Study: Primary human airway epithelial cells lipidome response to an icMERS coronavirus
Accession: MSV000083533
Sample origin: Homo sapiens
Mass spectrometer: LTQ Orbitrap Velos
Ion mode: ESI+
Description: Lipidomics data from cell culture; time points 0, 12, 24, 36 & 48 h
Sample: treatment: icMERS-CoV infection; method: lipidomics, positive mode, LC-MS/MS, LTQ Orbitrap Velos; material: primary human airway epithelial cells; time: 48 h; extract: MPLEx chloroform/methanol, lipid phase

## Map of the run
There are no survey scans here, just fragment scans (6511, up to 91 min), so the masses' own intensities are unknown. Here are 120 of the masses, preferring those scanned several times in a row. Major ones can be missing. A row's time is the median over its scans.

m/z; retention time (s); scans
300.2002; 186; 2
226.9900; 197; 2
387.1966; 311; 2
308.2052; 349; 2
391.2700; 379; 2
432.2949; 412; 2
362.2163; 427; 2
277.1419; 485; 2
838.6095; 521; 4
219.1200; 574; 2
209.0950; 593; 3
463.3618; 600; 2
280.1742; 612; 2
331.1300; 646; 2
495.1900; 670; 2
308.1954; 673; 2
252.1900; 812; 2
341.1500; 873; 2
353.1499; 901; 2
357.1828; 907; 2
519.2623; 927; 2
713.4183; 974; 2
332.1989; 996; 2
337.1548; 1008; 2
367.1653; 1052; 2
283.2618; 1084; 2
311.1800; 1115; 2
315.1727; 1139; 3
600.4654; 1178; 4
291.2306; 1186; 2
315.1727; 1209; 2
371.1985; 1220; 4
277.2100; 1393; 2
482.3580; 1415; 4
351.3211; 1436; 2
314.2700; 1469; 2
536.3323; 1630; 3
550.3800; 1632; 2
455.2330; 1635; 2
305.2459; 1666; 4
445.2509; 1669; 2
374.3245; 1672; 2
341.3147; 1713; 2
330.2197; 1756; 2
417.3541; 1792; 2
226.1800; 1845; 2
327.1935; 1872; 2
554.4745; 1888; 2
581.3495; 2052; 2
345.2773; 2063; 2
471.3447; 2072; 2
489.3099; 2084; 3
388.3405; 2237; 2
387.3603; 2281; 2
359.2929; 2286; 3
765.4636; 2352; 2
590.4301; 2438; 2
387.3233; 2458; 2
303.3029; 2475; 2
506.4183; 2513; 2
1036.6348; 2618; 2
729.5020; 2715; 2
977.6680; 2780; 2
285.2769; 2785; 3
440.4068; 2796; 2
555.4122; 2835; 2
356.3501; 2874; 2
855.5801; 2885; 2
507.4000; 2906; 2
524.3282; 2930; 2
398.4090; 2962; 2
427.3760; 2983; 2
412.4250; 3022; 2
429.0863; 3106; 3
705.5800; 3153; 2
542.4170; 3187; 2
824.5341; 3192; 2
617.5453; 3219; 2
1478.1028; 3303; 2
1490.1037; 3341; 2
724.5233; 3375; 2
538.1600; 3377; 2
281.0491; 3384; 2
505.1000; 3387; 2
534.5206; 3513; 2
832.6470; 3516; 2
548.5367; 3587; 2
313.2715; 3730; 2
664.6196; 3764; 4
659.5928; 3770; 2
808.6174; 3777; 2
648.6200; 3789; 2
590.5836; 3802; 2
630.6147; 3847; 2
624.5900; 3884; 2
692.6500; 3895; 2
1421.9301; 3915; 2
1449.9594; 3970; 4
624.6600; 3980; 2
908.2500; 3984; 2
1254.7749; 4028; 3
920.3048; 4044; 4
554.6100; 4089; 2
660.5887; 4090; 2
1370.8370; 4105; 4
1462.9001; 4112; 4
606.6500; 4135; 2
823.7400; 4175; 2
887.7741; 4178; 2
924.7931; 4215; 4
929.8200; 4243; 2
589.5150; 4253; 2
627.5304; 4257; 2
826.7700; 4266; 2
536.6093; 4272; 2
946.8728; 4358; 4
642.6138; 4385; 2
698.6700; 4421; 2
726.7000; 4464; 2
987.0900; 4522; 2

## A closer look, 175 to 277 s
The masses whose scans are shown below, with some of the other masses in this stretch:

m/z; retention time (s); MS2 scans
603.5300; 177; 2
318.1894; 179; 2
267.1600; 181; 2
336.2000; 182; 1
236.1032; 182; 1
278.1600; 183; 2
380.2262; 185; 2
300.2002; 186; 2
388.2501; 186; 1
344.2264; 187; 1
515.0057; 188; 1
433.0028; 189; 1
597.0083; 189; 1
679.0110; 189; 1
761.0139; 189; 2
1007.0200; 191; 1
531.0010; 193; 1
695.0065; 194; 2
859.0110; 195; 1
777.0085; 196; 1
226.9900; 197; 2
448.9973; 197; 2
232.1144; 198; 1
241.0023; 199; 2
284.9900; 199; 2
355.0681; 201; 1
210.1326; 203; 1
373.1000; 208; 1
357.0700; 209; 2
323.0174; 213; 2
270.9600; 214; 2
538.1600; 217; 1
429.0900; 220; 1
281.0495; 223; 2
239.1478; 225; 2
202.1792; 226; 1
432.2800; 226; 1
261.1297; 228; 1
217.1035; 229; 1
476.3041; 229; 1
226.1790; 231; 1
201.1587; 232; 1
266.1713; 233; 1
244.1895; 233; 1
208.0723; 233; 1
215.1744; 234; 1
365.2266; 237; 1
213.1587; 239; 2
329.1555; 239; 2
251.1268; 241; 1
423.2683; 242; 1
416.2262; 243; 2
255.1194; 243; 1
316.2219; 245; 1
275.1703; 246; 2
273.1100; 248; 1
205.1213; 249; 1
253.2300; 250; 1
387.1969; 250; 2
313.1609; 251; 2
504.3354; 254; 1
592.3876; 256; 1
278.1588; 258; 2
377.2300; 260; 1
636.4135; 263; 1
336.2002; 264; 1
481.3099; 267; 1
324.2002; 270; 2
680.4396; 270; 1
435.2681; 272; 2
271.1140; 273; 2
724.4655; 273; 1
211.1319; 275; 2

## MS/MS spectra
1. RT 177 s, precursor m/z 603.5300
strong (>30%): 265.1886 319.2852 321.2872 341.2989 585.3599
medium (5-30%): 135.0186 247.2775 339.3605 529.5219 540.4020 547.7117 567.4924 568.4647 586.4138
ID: The ion is C39H71O4+. A better scan would help confirm this. Some main peaks are unassigned, so the spectrum may be mixed.

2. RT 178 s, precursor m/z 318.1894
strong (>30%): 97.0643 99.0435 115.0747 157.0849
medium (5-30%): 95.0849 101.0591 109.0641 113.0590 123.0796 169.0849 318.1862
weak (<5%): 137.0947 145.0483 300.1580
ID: Likely formula C15H24O6 ([M+NH4]+, ion C15H28NO6+). Confidence 0.88.
Peak formulas, by exact mass:
  95.0849: C7H11+
  97.0643: C6H9O+
  99.0435: C5H7O2+
  101.0591: C5H9O2+
  109.0641: C7H9O+
  113.0590: C6H9O2+
  115.0747: C6H11O2+
  123.0796: C8H11O+
  137.0947: C9H13O+
  145.0483: C6H9O4+
  157.0849: C8H13O3+
  169.0849: C9H13O3+
  318.1862: C15H28NO6+ precursor

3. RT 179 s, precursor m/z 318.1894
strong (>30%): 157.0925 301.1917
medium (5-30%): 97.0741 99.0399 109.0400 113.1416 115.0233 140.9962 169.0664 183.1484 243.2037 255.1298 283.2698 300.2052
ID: The ion is C15H28NO6+. A better scan would help confirm this. Some main peaks are unassigned, so the spectrum may be mixed.

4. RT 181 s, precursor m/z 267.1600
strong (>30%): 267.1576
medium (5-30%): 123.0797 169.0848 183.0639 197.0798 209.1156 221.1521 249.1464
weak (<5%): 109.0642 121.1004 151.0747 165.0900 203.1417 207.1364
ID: Small ions: 121.1004 C9H13+. Formula: undetermined. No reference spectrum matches.

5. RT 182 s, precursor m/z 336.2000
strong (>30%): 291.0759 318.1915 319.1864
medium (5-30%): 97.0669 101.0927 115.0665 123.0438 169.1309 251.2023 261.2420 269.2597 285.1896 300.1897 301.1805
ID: Ion formula probably C15H30NO7+. This ion alone may not settle the call. Some main peaks are unassigned, so the spectrum may be mixed.

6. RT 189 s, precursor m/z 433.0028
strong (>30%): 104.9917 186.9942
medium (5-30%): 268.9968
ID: Likely salt cluster ion: C10H15O10Na6+. Confidence 0.87.

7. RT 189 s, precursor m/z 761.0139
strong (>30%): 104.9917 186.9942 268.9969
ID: Likely salt cluster ion: C18H27O18Na10+. Confidence 0.85.

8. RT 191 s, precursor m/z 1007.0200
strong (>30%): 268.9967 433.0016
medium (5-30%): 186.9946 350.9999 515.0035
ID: Likely salt cluster ion: C24H36O24Na13+. Confidence 0.54.

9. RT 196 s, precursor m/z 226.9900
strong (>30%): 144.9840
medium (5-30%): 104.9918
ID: Likely salt cluster ion: C4H7O5Na4+. Confidence 0.97.

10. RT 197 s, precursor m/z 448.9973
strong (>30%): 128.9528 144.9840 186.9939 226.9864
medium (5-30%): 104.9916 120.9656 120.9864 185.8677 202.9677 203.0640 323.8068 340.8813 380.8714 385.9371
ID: Reads as inorganic or metal-containing ion. Confidence 0.80.

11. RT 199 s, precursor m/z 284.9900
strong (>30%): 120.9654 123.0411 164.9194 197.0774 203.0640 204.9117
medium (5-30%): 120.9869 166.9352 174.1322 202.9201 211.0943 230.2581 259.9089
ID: Reads as inorganic or metal-containing ion. Confidence 0.80.

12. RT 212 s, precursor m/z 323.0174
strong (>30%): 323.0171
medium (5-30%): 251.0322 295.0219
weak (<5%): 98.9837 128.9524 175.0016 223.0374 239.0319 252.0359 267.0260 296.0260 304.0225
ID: Mass differences fit CO to 295.0219. Formula candidates: C9H13N2O7P2+ 0.55. Top candidate: [M+H]+ of C9H12N2O7P2. Under C9H13N2O7P2+: assigned product ions: 295.0219 C8H13N2O6P2+, 251.0322 C7H13N2O4P2+, 239.0319 C6H13N2O4P2+, 223.0374 C6H13N2O3P2+, 98.9837 H4O4P+. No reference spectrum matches.

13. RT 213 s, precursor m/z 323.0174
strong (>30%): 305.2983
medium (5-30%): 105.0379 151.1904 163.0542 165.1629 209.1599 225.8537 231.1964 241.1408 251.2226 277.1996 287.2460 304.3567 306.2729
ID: Formula: undetermined. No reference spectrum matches.

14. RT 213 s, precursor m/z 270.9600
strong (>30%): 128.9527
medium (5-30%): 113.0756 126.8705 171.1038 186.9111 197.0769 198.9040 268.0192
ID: Reads as inorganic or metal-containing ion. Confidence 0.65.

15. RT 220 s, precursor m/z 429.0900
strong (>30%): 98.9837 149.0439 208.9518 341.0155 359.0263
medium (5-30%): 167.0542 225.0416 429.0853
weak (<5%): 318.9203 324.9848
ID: Reads as siloxane background ion. Confidence 0.95.

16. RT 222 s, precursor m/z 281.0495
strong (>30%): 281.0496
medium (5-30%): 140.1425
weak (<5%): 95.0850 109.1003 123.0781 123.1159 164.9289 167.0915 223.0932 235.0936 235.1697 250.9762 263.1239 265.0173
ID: Formula: undetermined. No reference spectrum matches.

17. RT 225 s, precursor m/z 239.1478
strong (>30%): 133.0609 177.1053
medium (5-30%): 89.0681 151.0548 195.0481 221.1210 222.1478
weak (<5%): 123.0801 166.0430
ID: Ion formula probably C10H23O6+. A better scan would help confirm this. Some main peaks are unassigned, so the spectrum may be mixed.

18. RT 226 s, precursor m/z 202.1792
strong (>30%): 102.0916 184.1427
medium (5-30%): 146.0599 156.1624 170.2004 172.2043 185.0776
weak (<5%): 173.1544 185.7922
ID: Likely formula C11H23NO2 ([M+H]+, ion C11H24NO2+). Confidence 0.75.
Peak formulas, by exact mass:
  102.0916: C5H12NO+

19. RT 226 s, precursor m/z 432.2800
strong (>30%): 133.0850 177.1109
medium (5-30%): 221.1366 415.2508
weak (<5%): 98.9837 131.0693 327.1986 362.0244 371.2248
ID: Tentatively Nonaethylene glycol, OCCOCCOCCOCCOCCOCCOCCOCCOCCO (C18H38O10, [M+NH4]+). Confidence 0.61. Class: Organooxygen compounds.
Possible structures for C18H38O10 [M+NH4]+ (probability):
  0.61 Nonaethylene glycol, OCCOCCOCCOCCOCCOCCOCCOCCOCCO
  0.39 other
Peak formulas, by exact mass:
  133.0850: C6H13O3+
  177.1109: C8H17O4+
  221.1366: C10H21O5+
  371.2248: C16H35O9+ loss of C2H7NO
  415.2508: C18H39O10+ loss of NH3

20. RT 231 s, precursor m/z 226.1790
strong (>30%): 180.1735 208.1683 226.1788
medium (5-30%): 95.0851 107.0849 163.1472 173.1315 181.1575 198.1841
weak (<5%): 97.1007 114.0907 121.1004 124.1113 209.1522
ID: The ion is C13H24NO2+. Confidence 0.99.
Peak formulas, by exact mass:
  95.0851: C7H11+
  97.1007: C7H13+
  107.0849: C8H11+
  114.0907: C6H12NO+
  121.1004: C9H13+
  124.1113: C8H14N+
  163.1472: C12H19+ loss of CH5NO2
  173.1315: C13H17+ loss of 2 H2O + NH3
  180.1735: C12H22N+ loss of CH2O2
  181.1575: C12H21O+ loss of CH3NO
  198.1841: C12H24NO+ loss of CO
  208.1683: C13H22NO+ loss of H2O
  209.1522: C13H21O2+ loss of NH3
  226.1788: C13H24NO2+ precursor

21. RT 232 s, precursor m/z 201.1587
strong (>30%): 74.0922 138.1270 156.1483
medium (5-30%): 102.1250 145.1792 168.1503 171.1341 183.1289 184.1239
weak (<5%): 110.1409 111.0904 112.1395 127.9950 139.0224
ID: Small ions: 156.1483 C8H18N3+, 138.1270 C9H16N+. Formula: undetermined. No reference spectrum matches.

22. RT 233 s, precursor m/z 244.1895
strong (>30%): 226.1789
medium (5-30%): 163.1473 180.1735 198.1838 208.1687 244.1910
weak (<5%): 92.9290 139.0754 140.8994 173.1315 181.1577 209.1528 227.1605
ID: Likely formula C13H25NO3 ([M+H]+, ion C13H26NO3+). Confidence 0.97.
Possible structures for C13H25NO3 [M+H]+ (probability):
  0.08 13-amino-13-oxotridecanoic acid, NC(=O)CCCCCCCCCCCC(=O)O (in silico)
  0.05 N-Undecanoylglycine, CCCCCCCCCCC(=O)NCC(=O)O
  0.04 NCCCC(=O)CCCCCCCCC(=O)O (in silico)
  0.83 other
Peak formulas, by exact mass:
  163.1473: C12H19+
  180.1735: C12H22N+ loss of CH2O2 + H2O
  181.1577: C12H21O+ loss of CH5NO2
  198.1838: C12H24NO+ loss of CH2O2
  208.1687: C13H22NO+ loss of 2 H2O
  226.1789: C13H24NO2+ loss of H2O
  244.1910: C13H26NO3+ precursor

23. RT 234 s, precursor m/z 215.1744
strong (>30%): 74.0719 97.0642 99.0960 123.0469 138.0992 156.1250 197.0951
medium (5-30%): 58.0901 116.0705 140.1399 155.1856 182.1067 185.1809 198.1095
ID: Ion formula probably C11H23N2O2+. Some main peaks are unassigned, so the spectrum may be mixed.

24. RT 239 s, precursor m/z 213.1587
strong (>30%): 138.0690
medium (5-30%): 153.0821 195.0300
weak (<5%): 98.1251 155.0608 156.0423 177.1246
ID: Ion formula probably C11H21N2O2+. A better scan would help confirm this.

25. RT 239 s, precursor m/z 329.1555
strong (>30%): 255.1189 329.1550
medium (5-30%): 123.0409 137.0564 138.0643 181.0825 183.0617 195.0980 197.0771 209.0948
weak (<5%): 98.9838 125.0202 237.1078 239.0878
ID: Likely formula C14H26O7 ([M+Na]+, ion C14H26NaO7+). A better scan would help confirm this. Confidence 0.73.
Peak formulas, by exact mass:
  123.0409: C5H8NaO2+
  125.0202: C4H6NaO3+
  137.0564: C6H10NaO2+
  181.0825: C8H14NaO3+
  183.0617: C7H12NaO4+
  195.0980: C9H16NaO3+
  197.0771: C8H14NaO4+
  237.1078: C11H18NaO4+ loss of C3H8O3
  239.0878: C10H16NaO5+ loss of C4H10O2
  255.1189: C11H20NaO5+ loss of C3H6O2
  329.1550: C14H26NaO7+ precursor

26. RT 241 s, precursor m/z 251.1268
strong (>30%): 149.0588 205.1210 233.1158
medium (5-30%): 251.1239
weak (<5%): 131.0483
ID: Likely formula C14H18O4 ([M+H]+, ion C14H19O4+). Confidence 1.00. Class: Organooxygen compounds.
Possible structures for C14H18O4 [M+H]+ (probability):
  0.22 5-(4-ethoxyphenyl)-3-methyl-5-oxopentanoic acid, CCOc1ccc(C(=O)CC(C)CC(=O)O)cc1
  0.17 6-(4-ethoxyphenyl)-6-oxohexanoic acid, CCOc1ccc(C(=O)CCCCC(=O)O)cc1
  0.61 other
Peak formulas, by exact mass:
  149.0588: C9H9O2+
  205.1210: C13H17O2+ loss of CH2O2
  233.1158: C14H17O3+ loss of H2O
  251.1239: C14H19O4+ precursor

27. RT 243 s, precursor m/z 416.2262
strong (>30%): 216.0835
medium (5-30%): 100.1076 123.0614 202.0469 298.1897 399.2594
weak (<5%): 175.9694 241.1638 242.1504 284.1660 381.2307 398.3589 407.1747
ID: The ion is C20H34NO8+. A better scan would help confirm this. Some main peaks are unassigned, so the spectrum may be mixed.

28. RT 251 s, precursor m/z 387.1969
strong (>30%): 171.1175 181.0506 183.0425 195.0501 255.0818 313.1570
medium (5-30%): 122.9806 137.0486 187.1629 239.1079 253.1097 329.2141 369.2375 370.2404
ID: Ion formula probably C17H32NaO8+. A better scan would help confirm this.

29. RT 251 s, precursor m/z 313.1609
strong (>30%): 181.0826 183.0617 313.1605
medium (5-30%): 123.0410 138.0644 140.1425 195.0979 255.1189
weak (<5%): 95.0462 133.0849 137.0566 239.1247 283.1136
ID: Likely formula C14H26O6 ([M+Na]+, ion C14H26NaO6+). Confidence 0.88.
Peak formulas, by exact mass:
  123.0410: C5H8NaO2+
  181.0826: C8H14NaO3+
  183.0617: C7H12NaO4+
  195.0979: C9H16NaO3+
  255.1189: C11H20NaO5+ loss of C3H6O
  313.1605: C14H26NaO6+ precursor

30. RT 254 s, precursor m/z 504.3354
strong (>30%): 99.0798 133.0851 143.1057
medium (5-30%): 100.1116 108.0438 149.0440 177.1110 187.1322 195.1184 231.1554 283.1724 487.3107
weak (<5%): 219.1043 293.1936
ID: Likely formula C22H46O11 ([M+NH4]+, ion C22H50NO11+). Confidence 0.90. Class: Organooxygen compounds.
Possible structures for C22H46O11 [M+NH4]+ (probability):
  0.06 CCC(O)COCCOCCOCCOCCOCCOCCOCCOCCOCCO
  0.06 CCOCCOCCOCCOCCOCCOCCOCCOCCOCCOCCO
  0.03 CCCCOC(O)COCCOCCOCCOCCOCCOCCOCCOCCO
  0.85 other
Peak formulas, by exact mass:
  99.0798: C6H11O+
  133.0851: C6H13O3+
  143.1057: C8H15O2+
  149.0440: C5H9O5+
  177.1110: C8H17O4+
  187.1322: C10H19O3+
  283.1724: C12H27O7+
  487.3107: C22H47O11+ loss of NH3

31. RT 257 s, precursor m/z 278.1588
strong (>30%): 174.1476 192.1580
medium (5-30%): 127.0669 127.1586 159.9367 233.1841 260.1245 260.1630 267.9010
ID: Mass differences fit C3H2O3 to 192.1580. Formula candidates: C12H24NO6+ 0.33. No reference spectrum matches.

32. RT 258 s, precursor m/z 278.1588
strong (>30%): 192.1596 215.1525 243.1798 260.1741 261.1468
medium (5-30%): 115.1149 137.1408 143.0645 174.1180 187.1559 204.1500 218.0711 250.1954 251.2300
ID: Mass differences fit C3H2O3 to 192.1596, C2H8NO4P to 137.1408. Formula: undetermined. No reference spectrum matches.

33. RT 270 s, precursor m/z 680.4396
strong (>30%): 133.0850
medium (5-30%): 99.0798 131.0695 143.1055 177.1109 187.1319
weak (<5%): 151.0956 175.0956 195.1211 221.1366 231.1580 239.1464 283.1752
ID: Ion formula probably C30H66NO15+. Confidence 0.65.
Peak formulas, by exact mass:
  99.0798: C6H11O+
  131.0695: C6H11O3+
  133.0850: C6H13O3+
  143.1055: C8H15O2+
  177.1109: C8H17O4+
  187.1319: C10H19O3+

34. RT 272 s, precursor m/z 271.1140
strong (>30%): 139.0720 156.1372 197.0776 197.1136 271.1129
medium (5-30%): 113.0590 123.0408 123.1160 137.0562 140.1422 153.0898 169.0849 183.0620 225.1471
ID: Ion formula probably C11H20NaO6+. This spectrum alone may not be enough to confirm it. Confidence 0.61.
Peak formulas, by exact mass:
  113.0590: C6H9O2+
  123.0408: C5H8NaO2+
  123.1160: C9H15+
  137.0562: C6H10NaO2+
  139.0720: C6H12NaO2+
  153.0898: C9H13O2+
  169.0849: C9H13O3+
  183.0620: C7H12NaO4+ loss of C4H8O2
  197.0776: C8H14NaO4+ loss of C3H6O2
  197.1136: C9H18NaO3+ loss of C2H2O3
  271.1129: C11H20NaO6+ precursor

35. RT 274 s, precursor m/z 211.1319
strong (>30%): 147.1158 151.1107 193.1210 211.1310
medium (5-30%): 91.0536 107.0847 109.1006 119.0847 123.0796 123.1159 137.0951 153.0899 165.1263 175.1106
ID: Likely formula C12H18O3 ([M+H]+, ion C12H19O3+). Confidence 0.85.
Peak formulas, by exact mass:
  91.0536: C7H7+
  107.0847: C8H11+
  109.1006: C8H13+
  119.0847: C9H11+ loss of C3H8O3
  123.0796: C8H11O+ loss of C4H8O2
  123.1159: C9H15+ loss of C3H4O3
  137.0951: C9H13O+ loss of C3H6O2
  147.1158: C11H15+ loss of CH2O2 + H2O
  151.1107: C10H15O+ loss of C2H4O2
  153.0899: C9H13O2+ loss of C3H6O
  165.1263: C11H17O+ loss of CH2O2
  175.1106: C12H15O+ loss of 2 H2O
  193.1210: C12H17O2+ loss of H2O
  211.1310: C12H19O3+ precursor

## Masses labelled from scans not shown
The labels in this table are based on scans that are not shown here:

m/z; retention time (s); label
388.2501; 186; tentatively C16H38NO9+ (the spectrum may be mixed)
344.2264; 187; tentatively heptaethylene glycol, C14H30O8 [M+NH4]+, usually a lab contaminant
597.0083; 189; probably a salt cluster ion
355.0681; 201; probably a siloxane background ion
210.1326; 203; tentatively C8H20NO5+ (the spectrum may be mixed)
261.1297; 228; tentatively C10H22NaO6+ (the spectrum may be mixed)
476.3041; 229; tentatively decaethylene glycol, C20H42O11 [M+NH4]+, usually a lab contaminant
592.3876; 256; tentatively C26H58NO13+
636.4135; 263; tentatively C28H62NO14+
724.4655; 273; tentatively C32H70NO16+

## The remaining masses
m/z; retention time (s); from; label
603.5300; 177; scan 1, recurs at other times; probably C39H71O4+ (the spectrum may be mixed) (perhaps background, or a peak's tail)
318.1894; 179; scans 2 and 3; probably C15H24O6 [M+NH4]+
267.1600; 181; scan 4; no label
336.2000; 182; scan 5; tentatively C15H30NO7+ (the spectrum may be mixed)
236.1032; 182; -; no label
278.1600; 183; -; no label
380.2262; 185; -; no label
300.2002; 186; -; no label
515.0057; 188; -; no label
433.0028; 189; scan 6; probably a salt cluster ion
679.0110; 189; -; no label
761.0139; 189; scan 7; probably a salt cluster ion
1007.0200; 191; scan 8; probably a salt cluster ion
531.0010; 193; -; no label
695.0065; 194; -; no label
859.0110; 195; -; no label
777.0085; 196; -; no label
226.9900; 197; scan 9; probably a salt cluster ion
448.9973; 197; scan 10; probably an inorganic or metal-containing ion
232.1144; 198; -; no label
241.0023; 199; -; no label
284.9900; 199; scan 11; probably an inorganic or metal-containing ion
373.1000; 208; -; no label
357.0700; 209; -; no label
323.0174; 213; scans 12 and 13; no label
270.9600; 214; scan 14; probably an inorganic or metal-containing ion
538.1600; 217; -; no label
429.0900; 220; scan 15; probably a siloxane background ion
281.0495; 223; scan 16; no label
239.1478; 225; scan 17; tentatively C10H23O6+ (the spectrum may be mixed)
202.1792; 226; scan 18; probably C11H23NO2 [M+H]+
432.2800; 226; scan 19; tentatively Nonaethylene glycol, C18H38O10 [M+NH4]+, usually a lab contaminant
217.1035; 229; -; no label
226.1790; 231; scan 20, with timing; probably [M+H-H2O]+ of the molecule that gives 244.1895 (C13H25NO3)
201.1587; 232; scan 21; no label
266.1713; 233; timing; probably [M+Na]+ of the molecule that gives 244.1895 (C13H25NO3)
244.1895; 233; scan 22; probably C13H25NO3 [M+H]+
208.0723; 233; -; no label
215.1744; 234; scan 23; tentatively C11H23N2O2+ (the spectrum may be mixed)
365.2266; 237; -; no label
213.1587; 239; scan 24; tentatively C11H21N2O2+
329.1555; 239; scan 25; probably C14H26O7 [M+Na]+
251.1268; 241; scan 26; probably C14H18O4 [M+H]+
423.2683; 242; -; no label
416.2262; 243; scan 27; probably C20H34NO8+ (the spectrum may be mixed)
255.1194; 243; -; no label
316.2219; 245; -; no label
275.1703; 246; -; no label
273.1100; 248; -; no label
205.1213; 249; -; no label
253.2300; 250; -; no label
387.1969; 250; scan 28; tentatively C17H32NaO8+
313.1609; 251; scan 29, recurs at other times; probably C14H26O6 [M+Na]+ (perhaps background, or a peak's tail)
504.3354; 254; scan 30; probably C22H46O11 [M+NH4]+
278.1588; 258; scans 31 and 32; no label
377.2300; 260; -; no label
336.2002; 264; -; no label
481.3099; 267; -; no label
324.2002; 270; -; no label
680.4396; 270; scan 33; tentatively C30H66NO15+
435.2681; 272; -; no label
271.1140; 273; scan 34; tentatively C11H20NaO6+
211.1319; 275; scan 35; probably C12H18O3 [M+H]+

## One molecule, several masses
- At 233 s, 3 masses probably come from one molecule, C13H25NO3: 244.1895 [M+H]+, 266.1713 [M+Na]+ and 226.1790 [M+H-H2O]+.